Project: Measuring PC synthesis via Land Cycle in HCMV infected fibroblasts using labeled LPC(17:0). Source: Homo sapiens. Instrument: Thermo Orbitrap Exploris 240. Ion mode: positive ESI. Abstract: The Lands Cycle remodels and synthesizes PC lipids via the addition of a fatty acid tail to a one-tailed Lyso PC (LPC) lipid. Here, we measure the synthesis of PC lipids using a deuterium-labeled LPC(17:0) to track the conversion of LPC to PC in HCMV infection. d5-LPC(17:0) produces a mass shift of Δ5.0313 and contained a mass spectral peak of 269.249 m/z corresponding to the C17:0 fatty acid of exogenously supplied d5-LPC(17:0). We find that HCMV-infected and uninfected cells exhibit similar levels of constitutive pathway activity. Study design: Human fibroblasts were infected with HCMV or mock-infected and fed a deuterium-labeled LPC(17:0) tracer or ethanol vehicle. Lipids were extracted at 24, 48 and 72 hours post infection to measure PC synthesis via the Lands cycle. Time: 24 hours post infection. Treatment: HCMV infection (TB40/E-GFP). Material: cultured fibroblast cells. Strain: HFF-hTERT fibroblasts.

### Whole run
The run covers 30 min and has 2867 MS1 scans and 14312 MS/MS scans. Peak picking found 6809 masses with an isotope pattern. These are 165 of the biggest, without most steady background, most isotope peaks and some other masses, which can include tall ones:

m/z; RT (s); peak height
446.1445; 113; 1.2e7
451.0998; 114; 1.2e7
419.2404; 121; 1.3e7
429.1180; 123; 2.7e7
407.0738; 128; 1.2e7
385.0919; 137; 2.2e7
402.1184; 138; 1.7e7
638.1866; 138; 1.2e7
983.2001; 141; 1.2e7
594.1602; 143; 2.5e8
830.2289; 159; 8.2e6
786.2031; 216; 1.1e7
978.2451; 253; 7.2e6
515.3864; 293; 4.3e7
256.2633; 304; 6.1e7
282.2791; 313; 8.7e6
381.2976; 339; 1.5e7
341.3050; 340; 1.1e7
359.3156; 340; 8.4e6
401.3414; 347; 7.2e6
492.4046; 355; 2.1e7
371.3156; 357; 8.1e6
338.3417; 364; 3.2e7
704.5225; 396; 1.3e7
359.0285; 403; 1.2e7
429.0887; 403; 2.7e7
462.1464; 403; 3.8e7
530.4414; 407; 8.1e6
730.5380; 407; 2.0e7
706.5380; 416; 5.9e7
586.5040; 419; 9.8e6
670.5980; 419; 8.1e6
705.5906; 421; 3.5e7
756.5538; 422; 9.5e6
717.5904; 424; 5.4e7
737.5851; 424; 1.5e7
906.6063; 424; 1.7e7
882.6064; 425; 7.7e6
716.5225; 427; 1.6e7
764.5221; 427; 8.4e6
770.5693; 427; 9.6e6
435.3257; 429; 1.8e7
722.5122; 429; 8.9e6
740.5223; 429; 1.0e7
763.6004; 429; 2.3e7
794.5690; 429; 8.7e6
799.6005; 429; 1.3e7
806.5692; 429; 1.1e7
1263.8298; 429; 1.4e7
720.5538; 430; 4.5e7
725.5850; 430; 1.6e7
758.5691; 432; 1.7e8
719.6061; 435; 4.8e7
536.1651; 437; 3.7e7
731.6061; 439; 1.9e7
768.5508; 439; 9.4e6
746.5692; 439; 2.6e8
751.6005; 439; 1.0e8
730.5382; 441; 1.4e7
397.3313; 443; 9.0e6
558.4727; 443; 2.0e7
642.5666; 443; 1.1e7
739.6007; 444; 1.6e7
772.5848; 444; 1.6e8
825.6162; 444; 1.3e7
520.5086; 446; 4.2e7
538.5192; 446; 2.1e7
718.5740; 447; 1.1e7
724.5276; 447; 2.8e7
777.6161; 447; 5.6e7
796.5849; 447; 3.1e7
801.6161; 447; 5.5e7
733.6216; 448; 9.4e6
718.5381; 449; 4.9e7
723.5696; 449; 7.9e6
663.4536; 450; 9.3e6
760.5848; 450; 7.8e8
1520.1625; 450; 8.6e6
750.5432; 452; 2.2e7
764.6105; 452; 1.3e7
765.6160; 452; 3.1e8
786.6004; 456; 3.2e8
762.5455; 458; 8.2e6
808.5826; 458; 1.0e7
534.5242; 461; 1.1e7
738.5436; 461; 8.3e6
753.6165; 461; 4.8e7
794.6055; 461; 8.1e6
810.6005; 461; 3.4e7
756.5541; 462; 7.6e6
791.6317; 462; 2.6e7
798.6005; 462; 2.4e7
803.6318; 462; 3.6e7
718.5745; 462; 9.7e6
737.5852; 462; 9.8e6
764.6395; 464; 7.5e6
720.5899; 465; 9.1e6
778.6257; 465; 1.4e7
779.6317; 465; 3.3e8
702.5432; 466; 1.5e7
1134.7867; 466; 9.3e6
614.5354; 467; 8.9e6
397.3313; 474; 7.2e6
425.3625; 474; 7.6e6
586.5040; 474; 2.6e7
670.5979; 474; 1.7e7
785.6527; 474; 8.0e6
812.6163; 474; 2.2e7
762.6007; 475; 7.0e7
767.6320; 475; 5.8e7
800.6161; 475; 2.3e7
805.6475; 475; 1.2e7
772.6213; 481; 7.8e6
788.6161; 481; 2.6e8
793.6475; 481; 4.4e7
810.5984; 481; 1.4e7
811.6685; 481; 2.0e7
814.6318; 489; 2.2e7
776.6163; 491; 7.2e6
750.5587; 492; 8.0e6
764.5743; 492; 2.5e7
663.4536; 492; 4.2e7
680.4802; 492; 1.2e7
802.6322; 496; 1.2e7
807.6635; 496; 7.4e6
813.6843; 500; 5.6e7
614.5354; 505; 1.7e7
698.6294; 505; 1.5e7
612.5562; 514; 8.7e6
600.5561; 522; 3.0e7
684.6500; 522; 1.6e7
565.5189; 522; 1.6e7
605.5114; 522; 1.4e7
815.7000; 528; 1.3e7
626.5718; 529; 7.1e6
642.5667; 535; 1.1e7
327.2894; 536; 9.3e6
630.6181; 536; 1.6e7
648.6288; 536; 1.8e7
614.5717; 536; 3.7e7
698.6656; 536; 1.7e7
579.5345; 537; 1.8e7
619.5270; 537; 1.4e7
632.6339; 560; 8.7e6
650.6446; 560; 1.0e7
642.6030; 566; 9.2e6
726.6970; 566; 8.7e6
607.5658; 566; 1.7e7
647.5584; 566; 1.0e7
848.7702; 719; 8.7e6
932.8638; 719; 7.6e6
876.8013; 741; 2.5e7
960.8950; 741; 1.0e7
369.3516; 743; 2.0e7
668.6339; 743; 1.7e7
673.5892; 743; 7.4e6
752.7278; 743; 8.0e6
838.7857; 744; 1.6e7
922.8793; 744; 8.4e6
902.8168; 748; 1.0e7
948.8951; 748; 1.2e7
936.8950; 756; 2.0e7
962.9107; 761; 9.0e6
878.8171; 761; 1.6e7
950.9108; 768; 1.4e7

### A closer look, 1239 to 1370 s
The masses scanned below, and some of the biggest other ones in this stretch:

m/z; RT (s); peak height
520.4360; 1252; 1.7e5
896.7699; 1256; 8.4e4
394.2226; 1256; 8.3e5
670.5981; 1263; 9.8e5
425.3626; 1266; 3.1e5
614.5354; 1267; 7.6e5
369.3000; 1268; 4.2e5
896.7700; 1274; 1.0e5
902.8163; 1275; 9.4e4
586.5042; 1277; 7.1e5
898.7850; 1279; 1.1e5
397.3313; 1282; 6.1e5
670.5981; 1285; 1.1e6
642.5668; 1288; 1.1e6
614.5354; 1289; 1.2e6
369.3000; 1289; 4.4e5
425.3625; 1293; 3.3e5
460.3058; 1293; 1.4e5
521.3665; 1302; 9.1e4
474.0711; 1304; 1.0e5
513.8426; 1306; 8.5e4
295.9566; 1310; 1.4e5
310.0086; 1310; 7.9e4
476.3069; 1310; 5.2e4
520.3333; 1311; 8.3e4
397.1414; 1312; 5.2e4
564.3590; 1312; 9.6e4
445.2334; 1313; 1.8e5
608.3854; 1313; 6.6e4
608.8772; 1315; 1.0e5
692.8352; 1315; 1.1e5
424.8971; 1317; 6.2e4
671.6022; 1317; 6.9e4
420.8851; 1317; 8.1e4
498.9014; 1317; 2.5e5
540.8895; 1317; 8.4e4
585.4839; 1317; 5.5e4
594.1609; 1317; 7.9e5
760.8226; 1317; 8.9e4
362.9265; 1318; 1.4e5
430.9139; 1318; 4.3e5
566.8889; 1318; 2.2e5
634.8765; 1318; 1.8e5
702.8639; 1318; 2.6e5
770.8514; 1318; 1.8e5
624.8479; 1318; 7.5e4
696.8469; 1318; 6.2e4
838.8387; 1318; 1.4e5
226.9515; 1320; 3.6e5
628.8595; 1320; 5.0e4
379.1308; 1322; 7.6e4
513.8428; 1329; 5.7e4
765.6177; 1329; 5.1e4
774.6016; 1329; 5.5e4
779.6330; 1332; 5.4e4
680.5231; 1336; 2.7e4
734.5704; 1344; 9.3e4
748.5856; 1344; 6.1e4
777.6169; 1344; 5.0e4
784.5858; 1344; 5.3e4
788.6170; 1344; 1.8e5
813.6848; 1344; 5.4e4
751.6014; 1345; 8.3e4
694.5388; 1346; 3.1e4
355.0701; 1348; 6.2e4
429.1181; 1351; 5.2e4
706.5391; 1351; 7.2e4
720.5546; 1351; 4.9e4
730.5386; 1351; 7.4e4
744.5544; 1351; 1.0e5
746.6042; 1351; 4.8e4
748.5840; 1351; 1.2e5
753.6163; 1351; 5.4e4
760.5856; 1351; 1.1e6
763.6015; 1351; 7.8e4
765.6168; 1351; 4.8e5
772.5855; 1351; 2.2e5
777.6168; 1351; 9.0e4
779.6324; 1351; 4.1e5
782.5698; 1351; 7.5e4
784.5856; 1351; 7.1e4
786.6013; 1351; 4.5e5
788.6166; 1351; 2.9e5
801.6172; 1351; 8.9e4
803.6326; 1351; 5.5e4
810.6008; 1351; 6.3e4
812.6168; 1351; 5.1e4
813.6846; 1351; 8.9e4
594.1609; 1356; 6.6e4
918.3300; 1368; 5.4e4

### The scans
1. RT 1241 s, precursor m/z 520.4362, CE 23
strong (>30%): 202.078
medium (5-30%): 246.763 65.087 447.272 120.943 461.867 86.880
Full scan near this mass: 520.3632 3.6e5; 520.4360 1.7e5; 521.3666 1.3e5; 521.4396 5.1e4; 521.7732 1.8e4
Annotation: Best ion formula, uncertain: C32H58NO4+. A better scan would help confirm this. Some main peaks are unassigned, so the spectrum may be mixed. The spectrum may be mixed.

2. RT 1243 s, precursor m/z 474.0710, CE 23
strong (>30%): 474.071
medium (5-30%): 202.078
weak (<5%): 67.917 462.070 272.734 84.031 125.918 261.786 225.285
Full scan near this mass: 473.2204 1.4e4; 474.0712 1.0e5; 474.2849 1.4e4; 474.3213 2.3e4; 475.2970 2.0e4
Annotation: [M+H]+ of C20H13F6N3O2S; best candidate, uncertain: Monepantel, CC(C#N)(COc1cc(C#N)ccc1C(F)(F)F)NC(=O)c1ccc(SC(F)(F)F)cc1. Confidence 0.53.

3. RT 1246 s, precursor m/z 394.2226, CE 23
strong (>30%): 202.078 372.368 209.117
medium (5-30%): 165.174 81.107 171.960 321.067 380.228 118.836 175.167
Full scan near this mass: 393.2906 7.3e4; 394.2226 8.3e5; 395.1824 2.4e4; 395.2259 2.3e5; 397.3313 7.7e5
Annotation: Best ion formula, uncertain: C21H32NO6+. A better scan would help confirm this.

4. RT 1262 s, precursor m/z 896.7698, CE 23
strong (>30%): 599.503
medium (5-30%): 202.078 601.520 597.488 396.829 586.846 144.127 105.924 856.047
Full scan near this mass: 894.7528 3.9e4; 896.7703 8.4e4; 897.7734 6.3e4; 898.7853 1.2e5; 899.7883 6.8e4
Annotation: [M+NH4]+ of TG 54:6, C57H98O6 (rule-based lipid annotation).
Annotated peaks:
- 601.520 C39H69O4+
- 599.503 C39H67O4+
- 597.488 C39H65O4+

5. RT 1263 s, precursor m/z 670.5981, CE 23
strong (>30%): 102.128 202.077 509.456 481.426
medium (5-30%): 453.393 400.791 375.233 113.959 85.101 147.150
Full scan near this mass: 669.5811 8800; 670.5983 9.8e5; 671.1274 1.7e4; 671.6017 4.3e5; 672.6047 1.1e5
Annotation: Ion formula C40H80NO6+; adduct and structure open. Confidence 0.95.
Annotated peaks:
- 509.456 C32H61O4+ (loss of C8H19NO2)
- 481.426 C30H57O4+ (loss of C10H23NO2)
- 453.393 C28H53O4+
- 85.101 C6H13+

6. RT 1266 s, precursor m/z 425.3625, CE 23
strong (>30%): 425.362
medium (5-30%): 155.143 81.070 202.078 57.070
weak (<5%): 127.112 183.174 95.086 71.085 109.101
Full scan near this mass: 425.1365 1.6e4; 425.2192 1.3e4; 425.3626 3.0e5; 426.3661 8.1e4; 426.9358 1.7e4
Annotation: Ion formula C26H49O4+; adduct and structure open. Possibly formed in the source. Confidence 1.00.
Annotated peaks:
- 425.362 C26H49O4+ precursor
- 183.174 C12H23O+
- 155.143 C10H19O+
- 127.112 C8H15O+
- 109.101 C8H13+
- 95.086 C7H11+
- 81.070 C6H9+
- 71.085 C5H11+
- 57.070 C4H9+

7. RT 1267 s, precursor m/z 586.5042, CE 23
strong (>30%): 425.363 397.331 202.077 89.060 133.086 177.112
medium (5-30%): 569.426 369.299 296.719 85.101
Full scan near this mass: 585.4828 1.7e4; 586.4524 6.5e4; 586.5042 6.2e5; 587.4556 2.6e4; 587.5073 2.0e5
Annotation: Best ion formula, uncertain: C34H68NO6+.
Annotated peaks:
- 425.363 C26H49O4+ (loss of C8H19NO2)
- 397.331 C24H45O4+ (loss of C10H23NO2)
- 369.299 C22H41O4+
- 85.101 C6H13+

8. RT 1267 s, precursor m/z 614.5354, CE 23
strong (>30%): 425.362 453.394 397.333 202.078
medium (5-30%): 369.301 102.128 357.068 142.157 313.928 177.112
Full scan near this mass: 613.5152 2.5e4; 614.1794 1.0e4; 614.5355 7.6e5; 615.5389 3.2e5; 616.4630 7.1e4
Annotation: Likely formula C36H68O6 ([M+NH4]+, ion C36H72NO6+). Confidence 0.95. Likely class: Glycerolipids.
Annotated peaks:
- 453.394 C28H53O4+ (loss of C8H19NO2)
- 425.362 C26H49O4+ (loss of C10H23NO2)
- 369.301 C22H41O4+

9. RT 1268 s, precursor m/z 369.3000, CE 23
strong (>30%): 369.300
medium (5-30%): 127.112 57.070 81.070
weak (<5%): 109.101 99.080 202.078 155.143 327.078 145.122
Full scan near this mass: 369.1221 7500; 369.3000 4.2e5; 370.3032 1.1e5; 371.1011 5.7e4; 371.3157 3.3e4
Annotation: Ion formula C22H41O4+; adduct and structure open. Possibly formed in the source. Confidence 1.00.
Annotated peaks:
- 369.300 C22H41O4+ precursor
- 155.143 C10H19O+
- 145.122 C8H17O2+
- 127.112 C8H15O+
- 109.101 C8H13+
- 99.080 C6H11O+
- 81.070 C6H9+
- 57.070 C4H9+

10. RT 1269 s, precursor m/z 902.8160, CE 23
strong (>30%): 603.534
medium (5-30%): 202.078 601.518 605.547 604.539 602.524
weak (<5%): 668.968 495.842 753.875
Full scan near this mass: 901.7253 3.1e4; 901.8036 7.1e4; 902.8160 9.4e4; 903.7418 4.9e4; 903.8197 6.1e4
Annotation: Level 3: TG 54:3 | C57H104O6 | [M+NH4]+.
Annotated peaks:
- 603.534 C39H71O4+
- 601.518 C39H69O4+

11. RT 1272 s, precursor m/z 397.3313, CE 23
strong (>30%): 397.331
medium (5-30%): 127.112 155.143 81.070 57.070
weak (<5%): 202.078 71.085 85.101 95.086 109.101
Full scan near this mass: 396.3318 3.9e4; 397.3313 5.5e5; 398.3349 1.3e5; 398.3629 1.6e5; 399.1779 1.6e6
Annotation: Ion formula C24H45O4+; adduct and structure open. Possibly formed in the source. Confidence 0.99.
Annotated peaks:
- 397.331 C24H45O4+ precursor
- 155.143 C10H19O+
- 127.112 C8H15O+
- 109.101 C8H13+
- 95.086 C7H11+
- 85.101 C6H13+
- 81.070 C6H9+
- 71.085 C5H11+
- 57.070 C4H9+

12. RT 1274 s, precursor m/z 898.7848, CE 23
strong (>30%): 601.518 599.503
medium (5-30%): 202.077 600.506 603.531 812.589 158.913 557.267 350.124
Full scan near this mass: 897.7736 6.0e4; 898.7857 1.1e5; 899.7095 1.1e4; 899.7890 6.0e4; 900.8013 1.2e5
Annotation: Level 3: TG 54:5 | C57H100O6 | [M+NH4]+.
Annotated peaks:
- 601.518 C39H69O4+
- 599.503 C39H67O4+

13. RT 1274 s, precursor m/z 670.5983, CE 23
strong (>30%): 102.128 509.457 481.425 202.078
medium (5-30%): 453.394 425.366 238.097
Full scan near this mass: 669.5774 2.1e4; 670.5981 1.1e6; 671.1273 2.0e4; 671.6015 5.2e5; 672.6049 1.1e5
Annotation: Ion formula C40H80NO6+; adduct and structure open. Confidence 0.97.
Annotated peaks:
- 509.457 C32H61O4+ (loss of C8H19NO2)
- 481.425 C30H57O4+ (loss of C10H23NO2)
- 453.394 C28H53O4+

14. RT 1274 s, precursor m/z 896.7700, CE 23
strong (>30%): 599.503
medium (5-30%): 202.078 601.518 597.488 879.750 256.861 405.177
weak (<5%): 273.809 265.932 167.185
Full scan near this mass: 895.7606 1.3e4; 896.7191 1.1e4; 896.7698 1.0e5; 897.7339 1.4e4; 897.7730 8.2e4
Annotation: Level 3: TG 54:6 | C57H98O6 | [M+NH4]+.
Annotated peaks:
- 601.518 C39H69O4+
- 599.503 C39H67O4+
- 597.488 C39H65O4+

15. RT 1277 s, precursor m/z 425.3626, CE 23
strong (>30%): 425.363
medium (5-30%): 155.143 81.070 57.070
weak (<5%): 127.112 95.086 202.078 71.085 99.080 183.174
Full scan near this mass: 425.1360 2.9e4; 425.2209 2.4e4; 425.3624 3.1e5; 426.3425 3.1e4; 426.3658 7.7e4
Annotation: Ion formula C26H49O4+; adduct and structure open. Possibly formed in the source. Confidence 1.00.
Annotated peaks:
- 425.363 C26H49O4+ precursor
- 183.174 C12H23O+
- 155.143 C10H19O+
- 127.112 C8H15O+
- 99.080 C6H11O+
- 95.086 C7H11+
- 81.070 C6H9+
- 71.085 C5H11+
- 57.070 C4H9+

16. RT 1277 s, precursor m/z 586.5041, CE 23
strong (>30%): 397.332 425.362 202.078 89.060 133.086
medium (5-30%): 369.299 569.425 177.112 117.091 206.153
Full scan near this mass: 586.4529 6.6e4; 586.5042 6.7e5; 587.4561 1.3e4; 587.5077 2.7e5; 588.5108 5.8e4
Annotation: Best ion formula, uncertain: C34H68NO6+.
Annotated peaks:
- 425.362 C26H49O4+ (loss of C8H19NO2)
- 397.332 C24H45O4+ (loss of C10H23NO2)
- 369.299 C22H41O4+
- 117.091 C6H13O2+

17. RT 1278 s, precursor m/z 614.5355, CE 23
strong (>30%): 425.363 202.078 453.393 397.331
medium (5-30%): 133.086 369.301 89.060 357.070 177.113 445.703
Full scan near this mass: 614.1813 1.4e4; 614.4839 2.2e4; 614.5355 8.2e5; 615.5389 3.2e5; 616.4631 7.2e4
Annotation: Likely formula C36H68O6 ([M+NH4]+, ion C36H72NO6+). Confidence 0.96.
Annotated peaks:
- 453.393 C28H53O4+ (loss of C8H19NO2)
- 425.363 C26H49O4+ (loss of C10H23NO2)
- 397.331 C24H45O4+
- 369.301 C22H41O4+

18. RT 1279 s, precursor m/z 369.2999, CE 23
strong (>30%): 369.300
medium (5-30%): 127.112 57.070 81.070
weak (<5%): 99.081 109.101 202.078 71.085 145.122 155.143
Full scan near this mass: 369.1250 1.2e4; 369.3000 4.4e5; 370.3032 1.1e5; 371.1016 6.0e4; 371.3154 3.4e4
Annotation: Ion formula C22H41O4+; adduct and structure open. Possibly formed in the source. Confidence 1.00.
Annotated peaks:
- 369.300 C22H41O4+ precursor
- 155.143 C10H19O+
- 145.122 C8H17O2+
- 127.112 C8H15O+
- 109.101 C8H13+
- 99.081 C6H11O+
- 81.070 C6H9+
- 71.085 C5H11+
- 57.070 C4H9+

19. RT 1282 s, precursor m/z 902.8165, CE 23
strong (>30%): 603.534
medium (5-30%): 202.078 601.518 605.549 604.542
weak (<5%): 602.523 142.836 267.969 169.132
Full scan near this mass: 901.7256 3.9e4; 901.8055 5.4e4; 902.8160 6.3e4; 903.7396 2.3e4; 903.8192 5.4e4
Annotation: triacylglycerol; TG 54:3; C57H104O6; [M+NH4]+.
Annotated peaks:
- 605.549 C39H73O4+
- 603.534 C39H71O4+
- 601.518 C39H69O4+

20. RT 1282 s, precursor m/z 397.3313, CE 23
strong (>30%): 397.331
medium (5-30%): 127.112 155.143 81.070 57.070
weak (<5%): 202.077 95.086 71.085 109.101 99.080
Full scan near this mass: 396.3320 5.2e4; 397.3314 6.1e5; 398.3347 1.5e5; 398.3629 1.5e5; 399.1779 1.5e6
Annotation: Ion formula C24H45O4+; adduct and structure open. Possibly formed in the source. Confidence 0.99.
Annotated peaks:
- 397.331 C24H45O4+ precursor
- 155.143 C10H19O+
- 127.112 C8H15O+
- 109.101 C8H13+
- 99.080 C6H11O+
- 95.086 C7H11+
- 81.070 C6H9+
- 71.085 C5H11+
- 57.070 C4H9+

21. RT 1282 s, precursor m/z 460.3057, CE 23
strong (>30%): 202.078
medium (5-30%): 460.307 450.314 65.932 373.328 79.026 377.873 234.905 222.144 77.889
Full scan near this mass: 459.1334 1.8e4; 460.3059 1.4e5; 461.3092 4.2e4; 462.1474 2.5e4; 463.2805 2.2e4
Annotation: Formula candidates: C27H42NO5+, score 0.20. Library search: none.

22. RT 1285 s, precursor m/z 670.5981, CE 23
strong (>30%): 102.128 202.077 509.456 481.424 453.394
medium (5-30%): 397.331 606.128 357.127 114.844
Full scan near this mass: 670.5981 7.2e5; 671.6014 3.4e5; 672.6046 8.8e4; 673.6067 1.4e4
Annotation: Ion formula C40H80NO6+; adduct and structure open. Confidence 0.97.
Annotated peaks:
- 509.456 C32H61O4+ (loss of C8H19NO2)
- 481.424 C30H57O4+ (loss of C10H23NO2)
- 453.394 C28H53O4+
- 397.331 C24H45O4+

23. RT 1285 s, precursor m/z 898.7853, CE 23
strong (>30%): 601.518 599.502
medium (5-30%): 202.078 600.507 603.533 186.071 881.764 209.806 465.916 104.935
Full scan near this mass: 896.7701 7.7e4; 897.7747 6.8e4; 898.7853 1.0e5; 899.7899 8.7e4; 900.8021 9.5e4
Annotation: Lipid: TG 54:5 (C57H100O6, [M+NH4]+).
Annotated peaks:
- 601.518 C39H69O4+
- 599.502 C39H67O4+

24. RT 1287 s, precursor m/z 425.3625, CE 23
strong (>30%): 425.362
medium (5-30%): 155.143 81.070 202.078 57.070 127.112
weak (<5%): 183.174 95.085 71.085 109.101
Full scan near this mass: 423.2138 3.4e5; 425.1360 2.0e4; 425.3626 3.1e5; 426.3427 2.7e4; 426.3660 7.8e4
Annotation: Ion formula C26H49O4+; adduct and structure open. Possibly formed in the source. Confidence 1.00.
Annotated peaks:
- 425.362 C26H49O4+ precursor
- 183.174 C12H23O+
- 155.143 C10H19O+
- 127.112 C8H15O+
- 109.101 C8H13+
- 95.085 C7H11+
- 81.070 C6H9+
- 71.085 C5H11+
- 57.070 C4H9+

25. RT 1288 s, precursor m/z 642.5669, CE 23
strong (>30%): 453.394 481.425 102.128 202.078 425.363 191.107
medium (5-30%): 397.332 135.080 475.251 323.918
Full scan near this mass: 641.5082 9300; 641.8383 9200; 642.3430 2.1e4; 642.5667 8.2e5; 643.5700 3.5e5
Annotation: Ion formula C38H76NO6+; adduct and structure open. Confidence 1.00.
Annotated peaks:
- 481.425 C30H57O4+ (loss of C8H19NO2)
- 453.394 C28H53O4+ (loss of C10H23NO2)
- 425.363 C26H49O4+
- 397.332 C24H45O4+
- 191.107 C12H15O2+
- 135.080 C9H11O+

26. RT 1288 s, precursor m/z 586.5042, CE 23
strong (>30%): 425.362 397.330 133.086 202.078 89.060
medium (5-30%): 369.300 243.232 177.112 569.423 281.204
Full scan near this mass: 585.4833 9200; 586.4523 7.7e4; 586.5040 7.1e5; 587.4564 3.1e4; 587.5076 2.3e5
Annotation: Best ion formula, uncertain: C34H68NO6+.
Annotated peaks:
- 425.362 C26H49O4+ (loss of C8H19NO2)
- 397.330 C24H45O4+ (loss of C10H23NO2)
- 369.300 C22H41O4+
- 243.232 C15H31O2+

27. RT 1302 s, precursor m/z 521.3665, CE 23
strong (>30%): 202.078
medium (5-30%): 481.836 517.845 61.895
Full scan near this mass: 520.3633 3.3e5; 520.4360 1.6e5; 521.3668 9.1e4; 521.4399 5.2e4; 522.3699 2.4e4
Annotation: Best ion formula, uncertain: C30H50NO6+. The selected precursor is its M+1 isotope peak. Confidence 0.73.

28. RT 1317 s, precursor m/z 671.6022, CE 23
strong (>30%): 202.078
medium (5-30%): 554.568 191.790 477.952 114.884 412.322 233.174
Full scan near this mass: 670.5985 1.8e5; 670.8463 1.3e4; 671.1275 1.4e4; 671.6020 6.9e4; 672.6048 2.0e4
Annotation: Best ion formula, uncertain: C40H80NO6+. The selected precursor is its M+1 isotope peak.

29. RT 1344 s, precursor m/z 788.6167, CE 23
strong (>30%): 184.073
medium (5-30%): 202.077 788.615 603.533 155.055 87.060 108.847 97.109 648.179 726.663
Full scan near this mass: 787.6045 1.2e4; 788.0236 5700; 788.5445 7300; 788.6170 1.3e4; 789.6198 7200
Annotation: Likely formula C44H86NO8P ([M+H]+, ion C44H87NO8P+). Confidence 0.91.
Annotated peaks:
- 788.615 C44H87NO8P+ precursor
- 603.533 C39H71O4+
- 184.073 C5H15NO4P+

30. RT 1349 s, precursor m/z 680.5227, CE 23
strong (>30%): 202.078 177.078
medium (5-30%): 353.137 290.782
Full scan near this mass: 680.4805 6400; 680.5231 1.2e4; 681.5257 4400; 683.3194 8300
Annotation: Ion formula C38H75KNO6+; adduct and structure open. Another ion of the same compound would help confirm this.

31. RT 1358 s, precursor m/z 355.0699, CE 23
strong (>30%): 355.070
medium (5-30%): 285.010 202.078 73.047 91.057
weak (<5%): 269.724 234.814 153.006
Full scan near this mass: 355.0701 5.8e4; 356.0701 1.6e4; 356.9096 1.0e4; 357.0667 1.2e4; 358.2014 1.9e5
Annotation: Likely siloxane background ion. Confidence 0.95.

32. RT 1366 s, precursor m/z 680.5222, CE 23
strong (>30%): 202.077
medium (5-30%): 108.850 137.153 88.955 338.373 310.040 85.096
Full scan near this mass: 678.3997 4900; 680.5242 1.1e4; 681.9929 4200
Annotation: Formula candidates: C36H75NO8P+, score 0.12. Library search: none.

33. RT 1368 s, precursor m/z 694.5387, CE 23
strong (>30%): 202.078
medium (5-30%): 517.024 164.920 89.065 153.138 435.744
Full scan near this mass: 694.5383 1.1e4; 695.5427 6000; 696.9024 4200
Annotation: Best ion formula, uncertain: C37H77NO8P+. A better scan would help confirm this. Some main peaks are unassigned, so the spectrum may be mixed.

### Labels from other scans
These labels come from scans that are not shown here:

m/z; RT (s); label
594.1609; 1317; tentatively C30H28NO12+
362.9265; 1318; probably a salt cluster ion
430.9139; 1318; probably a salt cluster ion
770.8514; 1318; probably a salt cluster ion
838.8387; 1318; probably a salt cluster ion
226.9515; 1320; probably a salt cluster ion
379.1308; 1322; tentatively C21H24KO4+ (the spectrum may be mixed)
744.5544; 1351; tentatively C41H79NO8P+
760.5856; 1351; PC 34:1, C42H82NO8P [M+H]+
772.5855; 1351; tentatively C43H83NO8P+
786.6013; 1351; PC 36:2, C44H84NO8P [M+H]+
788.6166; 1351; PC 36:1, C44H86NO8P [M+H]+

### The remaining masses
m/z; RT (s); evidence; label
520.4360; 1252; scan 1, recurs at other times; tentatively C32H58NO4+ (the spectrum may be mixed) (perhaps background, or a peak's tail)
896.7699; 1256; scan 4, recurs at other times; TG 54:6, C57H98O6 [M+NH4]+ (perhaps background, or a peak's tail)
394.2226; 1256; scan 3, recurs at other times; tentatively C21H32NO6+ (perhaps background, or a peak's tail)
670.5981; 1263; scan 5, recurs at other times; C40H80NO6+ (perhaps background, or a peak's tail)
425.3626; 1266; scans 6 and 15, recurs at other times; C26H49O4+ (perhaps background, or a peak's tail)
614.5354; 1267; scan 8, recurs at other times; probably C36H68O6 [M+NH4]+ (perhaps background, or a peak's tail)
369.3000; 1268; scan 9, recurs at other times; C22H41O4+ (perhaps background, or a peak's tail)
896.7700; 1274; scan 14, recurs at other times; TG 54:6, C57H98O6 [M+NH4]+ (perhaps background, or a peak's tail)
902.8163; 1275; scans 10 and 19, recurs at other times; TG 54:3, C57H104O6 [M+NH4]+ (perhaps background, or a peak's tail)
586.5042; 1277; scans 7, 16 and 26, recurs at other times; tentatively C34H68NO6+ (perhaps background, or a peak's tail)
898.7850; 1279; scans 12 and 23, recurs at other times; TG 54:5, C57H100O6 [M+NH4]+ (perhaps background, or a peak's tail)
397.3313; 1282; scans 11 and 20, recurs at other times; C24H45O4+ (perhaps background, or a peak's tail)
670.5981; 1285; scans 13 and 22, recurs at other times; C40H80NO6+ (perhaps background, or a peak's tail)
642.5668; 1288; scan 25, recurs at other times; C38H76NO6+ (perhaps background, or a peak's tail)
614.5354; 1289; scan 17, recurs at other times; probably C36H68O6 [M+NH4]+ (perhaps background, or a peak's tail)
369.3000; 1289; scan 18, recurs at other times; C22H41O4+ (perhaps background, or a peak's tail)
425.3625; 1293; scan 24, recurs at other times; C26H49O4+ (perhaps background, or a peak's tail)
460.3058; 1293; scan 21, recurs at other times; unlabelled (perhaps background, or a peak's tail)
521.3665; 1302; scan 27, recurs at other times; perhaps an isotope peak of C30H50NO6+ (perhaps background, or a peak's tail)
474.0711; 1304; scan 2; tentatively Monepantel, C20H13F6N3O2S [M+H]+
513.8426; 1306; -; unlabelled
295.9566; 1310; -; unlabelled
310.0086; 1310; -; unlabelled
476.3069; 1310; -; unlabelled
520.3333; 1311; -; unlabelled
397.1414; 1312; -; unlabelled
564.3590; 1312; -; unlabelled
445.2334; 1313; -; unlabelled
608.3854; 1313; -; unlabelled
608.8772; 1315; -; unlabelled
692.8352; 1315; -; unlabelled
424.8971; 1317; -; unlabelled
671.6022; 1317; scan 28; perhaps an isotope peak of C40H80NO6+
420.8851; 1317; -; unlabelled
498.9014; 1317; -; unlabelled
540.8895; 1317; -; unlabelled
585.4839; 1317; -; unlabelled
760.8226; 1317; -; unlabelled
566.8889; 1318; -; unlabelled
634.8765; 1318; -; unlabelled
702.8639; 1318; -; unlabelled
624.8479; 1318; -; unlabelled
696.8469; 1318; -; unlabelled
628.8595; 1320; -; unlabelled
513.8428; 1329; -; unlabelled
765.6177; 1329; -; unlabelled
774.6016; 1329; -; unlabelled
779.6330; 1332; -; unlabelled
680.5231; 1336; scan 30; probably C38H75KNO6+
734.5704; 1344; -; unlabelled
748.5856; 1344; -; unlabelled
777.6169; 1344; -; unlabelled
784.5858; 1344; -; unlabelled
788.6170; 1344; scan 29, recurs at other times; probably C44H86NO8P [M+H]+ (perhaps background, or a peak's tail)
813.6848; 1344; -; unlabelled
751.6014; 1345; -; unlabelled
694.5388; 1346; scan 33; tentatively C37H77NO8P+ (the spectrum may be mixed)
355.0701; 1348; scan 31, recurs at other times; probably a siloxane background ion (perhaps background, or a peak's tail)
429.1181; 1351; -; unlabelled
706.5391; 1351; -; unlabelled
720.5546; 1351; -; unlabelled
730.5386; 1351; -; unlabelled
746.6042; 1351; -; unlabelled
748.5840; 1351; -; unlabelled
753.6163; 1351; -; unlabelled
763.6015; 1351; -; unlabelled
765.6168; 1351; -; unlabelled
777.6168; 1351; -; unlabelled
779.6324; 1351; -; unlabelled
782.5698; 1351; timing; probably [M+Na]+ of the molecule that gives 760.5856 (PC 34:1)
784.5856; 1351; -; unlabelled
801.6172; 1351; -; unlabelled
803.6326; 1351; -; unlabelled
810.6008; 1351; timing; probably [M+Na]+ of the molecule that gives 788.6166 (PC 36:1)
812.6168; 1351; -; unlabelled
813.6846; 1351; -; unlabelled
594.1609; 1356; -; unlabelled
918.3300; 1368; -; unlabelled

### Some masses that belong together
- At 1351 s, 2 masses probably come from one molecule, PC 34:1 (C42H82NO8P): 760.5856 [M+H]+ and 782.5698 [M+Na]+.
- At 1351 s, 2 masses probably come from one molecule, PC 36:1 (C44H86NO8P): 788.6166 [M+H]+ and 810.6008 [M+Na]+.